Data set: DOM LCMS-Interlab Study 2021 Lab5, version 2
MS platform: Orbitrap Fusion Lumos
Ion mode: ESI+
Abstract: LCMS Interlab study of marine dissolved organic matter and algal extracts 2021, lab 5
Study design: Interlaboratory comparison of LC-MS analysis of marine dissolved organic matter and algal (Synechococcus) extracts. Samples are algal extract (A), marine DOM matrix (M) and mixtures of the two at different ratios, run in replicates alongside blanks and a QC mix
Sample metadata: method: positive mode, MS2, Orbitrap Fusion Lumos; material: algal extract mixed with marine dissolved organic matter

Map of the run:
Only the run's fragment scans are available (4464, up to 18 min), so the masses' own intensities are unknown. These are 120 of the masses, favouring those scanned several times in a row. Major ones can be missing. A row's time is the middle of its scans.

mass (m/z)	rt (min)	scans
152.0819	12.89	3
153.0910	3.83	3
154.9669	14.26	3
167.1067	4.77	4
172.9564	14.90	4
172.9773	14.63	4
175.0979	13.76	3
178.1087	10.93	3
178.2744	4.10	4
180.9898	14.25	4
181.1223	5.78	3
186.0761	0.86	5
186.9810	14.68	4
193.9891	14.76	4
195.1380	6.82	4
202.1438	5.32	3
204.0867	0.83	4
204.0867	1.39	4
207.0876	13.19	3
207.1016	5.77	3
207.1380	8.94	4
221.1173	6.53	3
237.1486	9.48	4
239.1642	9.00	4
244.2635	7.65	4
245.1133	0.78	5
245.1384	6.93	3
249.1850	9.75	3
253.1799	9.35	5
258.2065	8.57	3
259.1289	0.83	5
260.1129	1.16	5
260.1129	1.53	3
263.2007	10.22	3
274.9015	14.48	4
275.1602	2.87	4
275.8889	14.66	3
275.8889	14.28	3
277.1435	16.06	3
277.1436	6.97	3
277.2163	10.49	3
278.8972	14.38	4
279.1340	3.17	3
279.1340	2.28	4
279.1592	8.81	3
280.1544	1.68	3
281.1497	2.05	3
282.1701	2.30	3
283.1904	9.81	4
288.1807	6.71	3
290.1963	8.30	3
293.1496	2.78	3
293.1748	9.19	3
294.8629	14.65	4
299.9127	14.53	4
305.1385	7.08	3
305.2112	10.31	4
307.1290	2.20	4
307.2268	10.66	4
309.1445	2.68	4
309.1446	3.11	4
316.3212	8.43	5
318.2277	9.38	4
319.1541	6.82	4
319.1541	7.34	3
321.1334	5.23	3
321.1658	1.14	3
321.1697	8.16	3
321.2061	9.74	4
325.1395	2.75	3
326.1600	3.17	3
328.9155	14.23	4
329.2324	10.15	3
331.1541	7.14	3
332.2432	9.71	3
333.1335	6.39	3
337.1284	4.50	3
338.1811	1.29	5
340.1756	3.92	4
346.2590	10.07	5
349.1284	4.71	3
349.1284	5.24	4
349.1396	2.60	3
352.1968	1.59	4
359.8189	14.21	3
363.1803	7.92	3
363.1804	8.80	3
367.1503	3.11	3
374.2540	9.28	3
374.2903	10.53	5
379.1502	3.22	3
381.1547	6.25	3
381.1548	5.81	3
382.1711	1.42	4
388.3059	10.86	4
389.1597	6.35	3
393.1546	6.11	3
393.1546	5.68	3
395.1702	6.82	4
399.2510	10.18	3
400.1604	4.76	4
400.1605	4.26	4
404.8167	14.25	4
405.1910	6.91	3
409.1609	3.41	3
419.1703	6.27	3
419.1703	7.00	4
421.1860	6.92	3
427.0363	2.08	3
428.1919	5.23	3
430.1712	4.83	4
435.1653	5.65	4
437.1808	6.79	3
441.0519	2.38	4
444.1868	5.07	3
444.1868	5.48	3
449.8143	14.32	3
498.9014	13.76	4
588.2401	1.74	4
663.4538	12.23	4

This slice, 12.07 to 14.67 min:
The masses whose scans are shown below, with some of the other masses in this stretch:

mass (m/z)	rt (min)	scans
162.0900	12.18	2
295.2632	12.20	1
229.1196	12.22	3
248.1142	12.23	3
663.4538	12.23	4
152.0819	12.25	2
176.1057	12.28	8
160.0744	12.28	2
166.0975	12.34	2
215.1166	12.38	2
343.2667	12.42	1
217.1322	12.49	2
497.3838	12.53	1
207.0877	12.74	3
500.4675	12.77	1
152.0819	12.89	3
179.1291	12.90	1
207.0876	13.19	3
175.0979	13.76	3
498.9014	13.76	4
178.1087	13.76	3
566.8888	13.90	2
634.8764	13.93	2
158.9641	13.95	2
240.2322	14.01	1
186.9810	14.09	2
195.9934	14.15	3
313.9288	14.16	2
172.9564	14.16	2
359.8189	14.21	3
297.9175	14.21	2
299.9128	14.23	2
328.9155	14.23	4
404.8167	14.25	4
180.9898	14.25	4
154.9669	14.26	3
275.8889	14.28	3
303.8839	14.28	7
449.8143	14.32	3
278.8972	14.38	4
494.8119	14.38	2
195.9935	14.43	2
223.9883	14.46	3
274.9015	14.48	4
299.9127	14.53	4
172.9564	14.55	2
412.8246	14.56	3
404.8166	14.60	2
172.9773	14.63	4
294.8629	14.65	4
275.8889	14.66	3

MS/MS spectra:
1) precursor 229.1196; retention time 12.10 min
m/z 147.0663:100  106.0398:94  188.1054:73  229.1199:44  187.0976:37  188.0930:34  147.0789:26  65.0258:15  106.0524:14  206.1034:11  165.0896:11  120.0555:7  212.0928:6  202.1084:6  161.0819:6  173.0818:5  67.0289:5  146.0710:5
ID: Tentative composition C11H13N6+. (p = 0.57).
Annotated peaks: 65.0258: C4H3N+•; 67.0289: C3H3N2+; 106.0398: C5H4N3+; 106.0524: C6H6N2+•; 120.0555: C6H6N3+; 146.0710: C8H8N3+ (C3H5N3 lost); 147.0663: C7H7N4+ (C4H6N2 lost); 147.0789: C8H9N3+•; 161.0819: C8H9N4+ (C3H4N2 lost); 173.0818: C9H9N4+ (C2H4N2 lost); 187.0976: C10H11N4+ (CH2N2 lost); 188.0930: C9H10N5+ (C2H3N lost); 188.1054: C10H12N4+•; 202.1084: C10H12N5+ (HCN lost); 212.0928: C11H10N5+ (NH3 lost); 229.1199: C11H13N6+ precursor

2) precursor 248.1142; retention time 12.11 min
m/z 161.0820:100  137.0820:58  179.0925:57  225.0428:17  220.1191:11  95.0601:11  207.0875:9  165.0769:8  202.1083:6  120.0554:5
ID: Tentative composition C11H14N5O2+. (p = 0.61).
Annotated peaks: 95.0601: C5H7N2+; 120.0554: C6H6N3+; 137.0820: C6H9N4+; 161.0820: C8H9N4+ (C3H5NO2 lost); 165.0769: C7H9N4O+ (C4H5NO lost); 179.0925: C8H11N4O+ (C3H3NO lost); 202.1083: C10H12N5+ (CH2O2 lost); 207.0875: C9H11N4O2+ (C2H3N lost); 220.1191: C10H14N5O+ (CO lost)

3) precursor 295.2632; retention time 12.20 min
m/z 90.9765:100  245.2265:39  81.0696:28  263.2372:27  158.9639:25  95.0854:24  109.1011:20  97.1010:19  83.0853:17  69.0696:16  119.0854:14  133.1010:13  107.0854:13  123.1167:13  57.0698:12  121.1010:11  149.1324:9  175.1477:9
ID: The ion is C19H35O2+. (p = 1.00). Class: Fatty Acyls.
Annotated peaks: 57.0698: C4H9+; 69.0696: C5H9+; 81.0696: C6H9+; 83.0853: C6H11+; 95.0854: C7H11+; 97.1010: C7H13+; 107.0854: C8H11+; 109.1011: C8H13+; 119.0854: C9H11+; 121.1010: C9H13+; 123.1167: C9H15+; 133.1010: C10H13+; 149.1324: C11H17+; 245.2265: C18H29+; 263.2372: C18H31O+ (CH4O lost)

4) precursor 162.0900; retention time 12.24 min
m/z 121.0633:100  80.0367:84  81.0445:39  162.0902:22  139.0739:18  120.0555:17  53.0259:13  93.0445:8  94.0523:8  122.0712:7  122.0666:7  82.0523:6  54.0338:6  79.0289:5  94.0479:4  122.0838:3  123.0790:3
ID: By mass alone: 122.0712 C6H8N3+, 120.0555 C6H6N3+, 93.0445 C5H5N2+, 54.0338 C3H4N+. Formula: undetermined. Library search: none.

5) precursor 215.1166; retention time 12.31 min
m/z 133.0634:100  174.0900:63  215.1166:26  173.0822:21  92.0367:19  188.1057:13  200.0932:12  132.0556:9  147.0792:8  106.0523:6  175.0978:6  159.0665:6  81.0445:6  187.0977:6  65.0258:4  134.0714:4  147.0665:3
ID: Losses from the precursor: HCN to 188.1057. By mass alone: 173.0822 C9H9N4+, 159.0665 C8H7N4+, 81.0445 C4H5N2+. Formula: undetermined. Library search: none.

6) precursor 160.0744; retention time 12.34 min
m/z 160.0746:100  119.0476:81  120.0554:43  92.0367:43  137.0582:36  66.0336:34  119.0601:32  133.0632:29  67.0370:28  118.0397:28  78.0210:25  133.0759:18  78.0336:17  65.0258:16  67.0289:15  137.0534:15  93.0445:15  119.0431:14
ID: Losses from the precursor: HCN to 133.0632. By mass alone: 120.0554 C6H6N3+, 119.0601 C7H7N2+, 118.0397 C6H4N3+, 93.0445 C5H5N2+, 78.0336 C5H4N+, 66.0336 C4H4N+. Formula: undetermined. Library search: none.

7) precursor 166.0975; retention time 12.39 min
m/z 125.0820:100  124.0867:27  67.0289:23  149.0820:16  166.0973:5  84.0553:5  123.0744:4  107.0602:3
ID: Tentative composition C8H12N3O+. The call may need more than this one scan. Much of the strong signal is not assigned to this ion.

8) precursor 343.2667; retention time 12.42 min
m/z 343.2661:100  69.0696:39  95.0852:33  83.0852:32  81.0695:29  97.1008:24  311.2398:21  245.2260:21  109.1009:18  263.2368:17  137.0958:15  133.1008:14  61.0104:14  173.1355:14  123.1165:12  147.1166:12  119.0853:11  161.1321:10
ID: Tentative composition C20H39O2S+. (p = 0.56).
Annotated peaks: 61.0104: C2H5S+; 69.0696: C5H9+; 81.0695: C6H9+; 83.0852: C6H11+; 95.0852: C7H11+; 97.1008: C7H13+; 109.1009: C8H13+; 119.0853: C9H11+; 123.1165: C9H15+; 133.1008: C10H13+; 137.0958: C9H13O+; 147.1166: C11H15+; 161.1321: C12H17+; 173.1355: C10H21S+; 245.2260: C18H29+; 263.2368: C18H31O+; 311.2398: C19H35OS+ (CH4O lost); 343.2661: C20H39O2S+ precursor

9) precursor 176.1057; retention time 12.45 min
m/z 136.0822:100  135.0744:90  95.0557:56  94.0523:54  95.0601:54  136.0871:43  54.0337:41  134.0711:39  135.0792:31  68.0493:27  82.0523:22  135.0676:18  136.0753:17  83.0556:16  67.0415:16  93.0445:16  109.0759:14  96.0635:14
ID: By mass alone: 136.0871 C7H10N3+, 134.0711 C7H8N3+, 109.0759 C6H9N2+, 68.0493 C4H6N+, 54.0337 C3H4N+. Formula: undetermined. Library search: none.

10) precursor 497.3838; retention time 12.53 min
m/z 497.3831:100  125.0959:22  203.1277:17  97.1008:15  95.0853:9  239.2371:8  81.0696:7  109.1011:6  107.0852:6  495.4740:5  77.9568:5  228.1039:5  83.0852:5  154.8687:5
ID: Tentative composition C29H53O6+. (p = 0.80).
Annotated peaks: 81.0696: C6H9+; 83.0852: C6H11+; 95.0853: C7H11+; 97.1008: C7H13+; 107.0852: C8H11+; 109.1011: C8H13+; 125.0959: C8H13O+; 203.1277: C10H19O4+; 239.2371: C16H31O+; 497.3831: C29H53O6+ precursor

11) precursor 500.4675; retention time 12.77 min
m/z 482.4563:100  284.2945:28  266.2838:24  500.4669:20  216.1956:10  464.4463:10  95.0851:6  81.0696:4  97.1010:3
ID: The ion is C30H62NO4+. (p = 1.00).
Annotated peaks: 81.0696: C6H9+; 95.0851: C7H11+; 216.1956: C12H26NO2+; 266.2838: C18H36N+; 284.2945: C18H38NO+; 464.4463: C30H58NO2+ (2 H2O lost); 482.4563: C30H60NO3+ (H2O lost); 500.4669: C30H62NO4+ precursor

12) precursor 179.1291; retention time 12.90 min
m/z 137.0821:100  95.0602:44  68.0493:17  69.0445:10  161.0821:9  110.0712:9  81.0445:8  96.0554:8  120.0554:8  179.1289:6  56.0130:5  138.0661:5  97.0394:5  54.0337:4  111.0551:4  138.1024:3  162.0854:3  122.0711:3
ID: The ion is C9H15N4+. (p = 1.00).
Annotated peaks: 68.0493: C4H6N+; 69.0445: C3H5N2+; 81.0445: C4H5N2+ (C5H10N2 lost); 95.0602: C5H7N2+ (C4H8N2 lost); 96.0554: C4H6N3+ (C5H9N lost); 110.0712: C5H8N3+ (C4H7N lost); 120.0554: C6H6N3+ (C3H9N lost); 137.0821: C6H9N4+ (C3H6 lost); 179.1289: C9H15N4+ precursor

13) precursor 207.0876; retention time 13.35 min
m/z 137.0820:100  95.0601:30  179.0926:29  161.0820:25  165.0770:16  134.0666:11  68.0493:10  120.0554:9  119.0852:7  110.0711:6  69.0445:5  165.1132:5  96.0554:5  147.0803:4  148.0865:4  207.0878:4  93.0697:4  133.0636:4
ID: The ion is C9H11N4O2+. (p = 0.99).
Annotated peaks: 68.0493: C4H6N+; 69.0445: C3H5N2+; 95.0601: C5H7N2+; 96.0554: C4H6N3+; 110.0711: C5H8N3+ (C4H3NO2 lost); 120.0554: C6H6N3+ (C3H5NO2 lost); 137.0820: C6H9N4+ (C3H2O2 lost); 148.0865: C8H10N3+ (CHNO2 lost); 161.0820: C8H9N4+ (CH2O2 lost); 165.0770: C7H9N4O+ (C2H2O lost); 179.0926: C8H11N4O+ (CO lost); 207.0878: C9H11N4O2+ precursor

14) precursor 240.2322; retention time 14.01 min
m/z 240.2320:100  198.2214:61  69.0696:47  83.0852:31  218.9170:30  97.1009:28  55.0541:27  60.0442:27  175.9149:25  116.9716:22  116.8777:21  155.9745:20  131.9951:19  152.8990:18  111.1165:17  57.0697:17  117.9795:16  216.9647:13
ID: The ion is C15H30NO+. (p = 0.98).
Annotated peaks: 55.0541: C4H7+; 57.0697: C4H9+; 60.0442: C2H6NO+; 69.0696: C5H9+; 83.0852: C6H11+; 97.1009: C7H13+; 111.1165: C8H15+; 198.2214: C13H28N+ (C2H2O lost); 240.2320: C15H30NO+ precursor

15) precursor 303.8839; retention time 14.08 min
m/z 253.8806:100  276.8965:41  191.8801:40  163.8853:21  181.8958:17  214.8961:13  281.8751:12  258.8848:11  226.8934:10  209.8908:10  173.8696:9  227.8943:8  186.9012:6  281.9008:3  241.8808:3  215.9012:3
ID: Reads as inorganic or metal-containing ion. (p = 0.80)

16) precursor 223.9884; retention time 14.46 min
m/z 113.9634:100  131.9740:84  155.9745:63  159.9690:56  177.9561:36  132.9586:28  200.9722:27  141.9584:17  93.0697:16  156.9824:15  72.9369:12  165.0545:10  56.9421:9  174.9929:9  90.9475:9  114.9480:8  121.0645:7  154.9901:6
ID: Reads as inorganic or metal-containing ion. (p = 0.80)

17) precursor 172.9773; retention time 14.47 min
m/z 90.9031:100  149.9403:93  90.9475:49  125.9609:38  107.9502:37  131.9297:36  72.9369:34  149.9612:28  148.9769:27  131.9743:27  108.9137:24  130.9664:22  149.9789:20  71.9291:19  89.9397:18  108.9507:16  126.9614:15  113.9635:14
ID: Reads as inorganic or metal-containing ion. (p = 0.80)

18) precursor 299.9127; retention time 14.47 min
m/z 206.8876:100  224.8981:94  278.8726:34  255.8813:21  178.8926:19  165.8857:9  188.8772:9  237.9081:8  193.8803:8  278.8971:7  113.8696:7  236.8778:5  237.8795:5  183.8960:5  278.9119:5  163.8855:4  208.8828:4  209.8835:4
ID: Reads as inorganic or metal-containing ion. (p = 0.80)

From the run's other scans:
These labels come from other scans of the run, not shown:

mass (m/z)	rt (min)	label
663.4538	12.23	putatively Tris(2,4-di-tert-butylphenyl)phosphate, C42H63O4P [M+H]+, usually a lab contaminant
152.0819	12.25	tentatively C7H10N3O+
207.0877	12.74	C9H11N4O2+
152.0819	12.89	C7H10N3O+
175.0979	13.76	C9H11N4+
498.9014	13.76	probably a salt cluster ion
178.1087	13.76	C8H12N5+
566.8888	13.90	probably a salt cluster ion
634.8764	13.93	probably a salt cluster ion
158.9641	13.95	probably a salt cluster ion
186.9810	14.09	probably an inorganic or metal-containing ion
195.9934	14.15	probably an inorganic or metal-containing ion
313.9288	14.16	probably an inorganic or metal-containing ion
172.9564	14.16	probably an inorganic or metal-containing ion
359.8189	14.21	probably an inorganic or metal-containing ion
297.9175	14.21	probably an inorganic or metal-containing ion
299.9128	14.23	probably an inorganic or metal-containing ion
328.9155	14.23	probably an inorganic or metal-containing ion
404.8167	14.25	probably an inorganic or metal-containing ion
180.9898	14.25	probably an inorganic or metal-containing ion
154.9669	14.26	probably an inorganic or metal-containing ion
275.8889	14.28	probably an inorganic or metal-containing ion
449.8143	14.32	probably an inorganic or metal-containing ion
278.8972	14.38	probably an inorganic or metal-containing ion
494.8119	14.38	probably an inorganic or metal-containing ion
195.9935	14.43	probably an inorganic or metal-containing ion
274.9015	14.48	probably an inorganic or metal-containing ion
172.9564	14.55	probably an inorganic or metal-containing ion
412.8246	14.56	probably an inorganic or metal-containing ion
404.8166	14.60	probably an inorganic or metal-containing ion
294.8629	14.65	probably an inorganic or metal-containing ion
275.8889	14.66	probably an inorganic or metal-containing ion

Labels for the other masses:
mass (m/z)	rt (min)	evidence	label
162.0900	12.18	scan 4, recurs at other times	unknown (perhaps background, or a peak's tail)
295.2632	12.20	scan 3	C19H35O2+
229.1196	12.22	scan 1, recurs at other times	tentatively C11H13N6+ (perhaps background, or a peak's tail)
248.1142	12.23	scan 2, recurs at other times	tentatively C11H14N5O2+ (perhaps background, or a peak's tail)
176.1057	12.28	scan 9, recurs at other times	unknown (perhaps background, or a peak's tail)
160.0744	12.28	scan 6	unknown
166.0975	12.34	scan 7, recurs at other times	tentatively C8H12N3O+ (the spectrum may be mixed) (perhaps background, or a peak's tail)
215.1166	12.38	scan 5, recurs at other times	unknown (perhaps background, or a peak's tail)
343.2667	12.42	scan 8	tentatively C20H39O2S+
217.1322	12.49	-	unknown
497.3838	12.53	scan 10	tentatively C29H53O6+
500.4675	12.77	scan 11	C30H62NO4+
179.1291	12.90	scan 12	C9H15N4+
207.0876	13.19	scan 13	C9H11N4O2+
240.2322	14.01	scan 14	C15H30NO+
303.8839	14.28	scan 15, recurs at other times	probably an inorganic or metal-containing ion (perhaps background, or a peak's tail)
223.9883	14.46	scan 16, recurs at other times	probably an inorganic or metal-containing ion (perhaps background, or a peak's tail)
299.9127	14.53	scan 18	probably an inorganic or metal-containing ion
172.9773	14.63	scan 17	probably an inorganic or metal-containing ion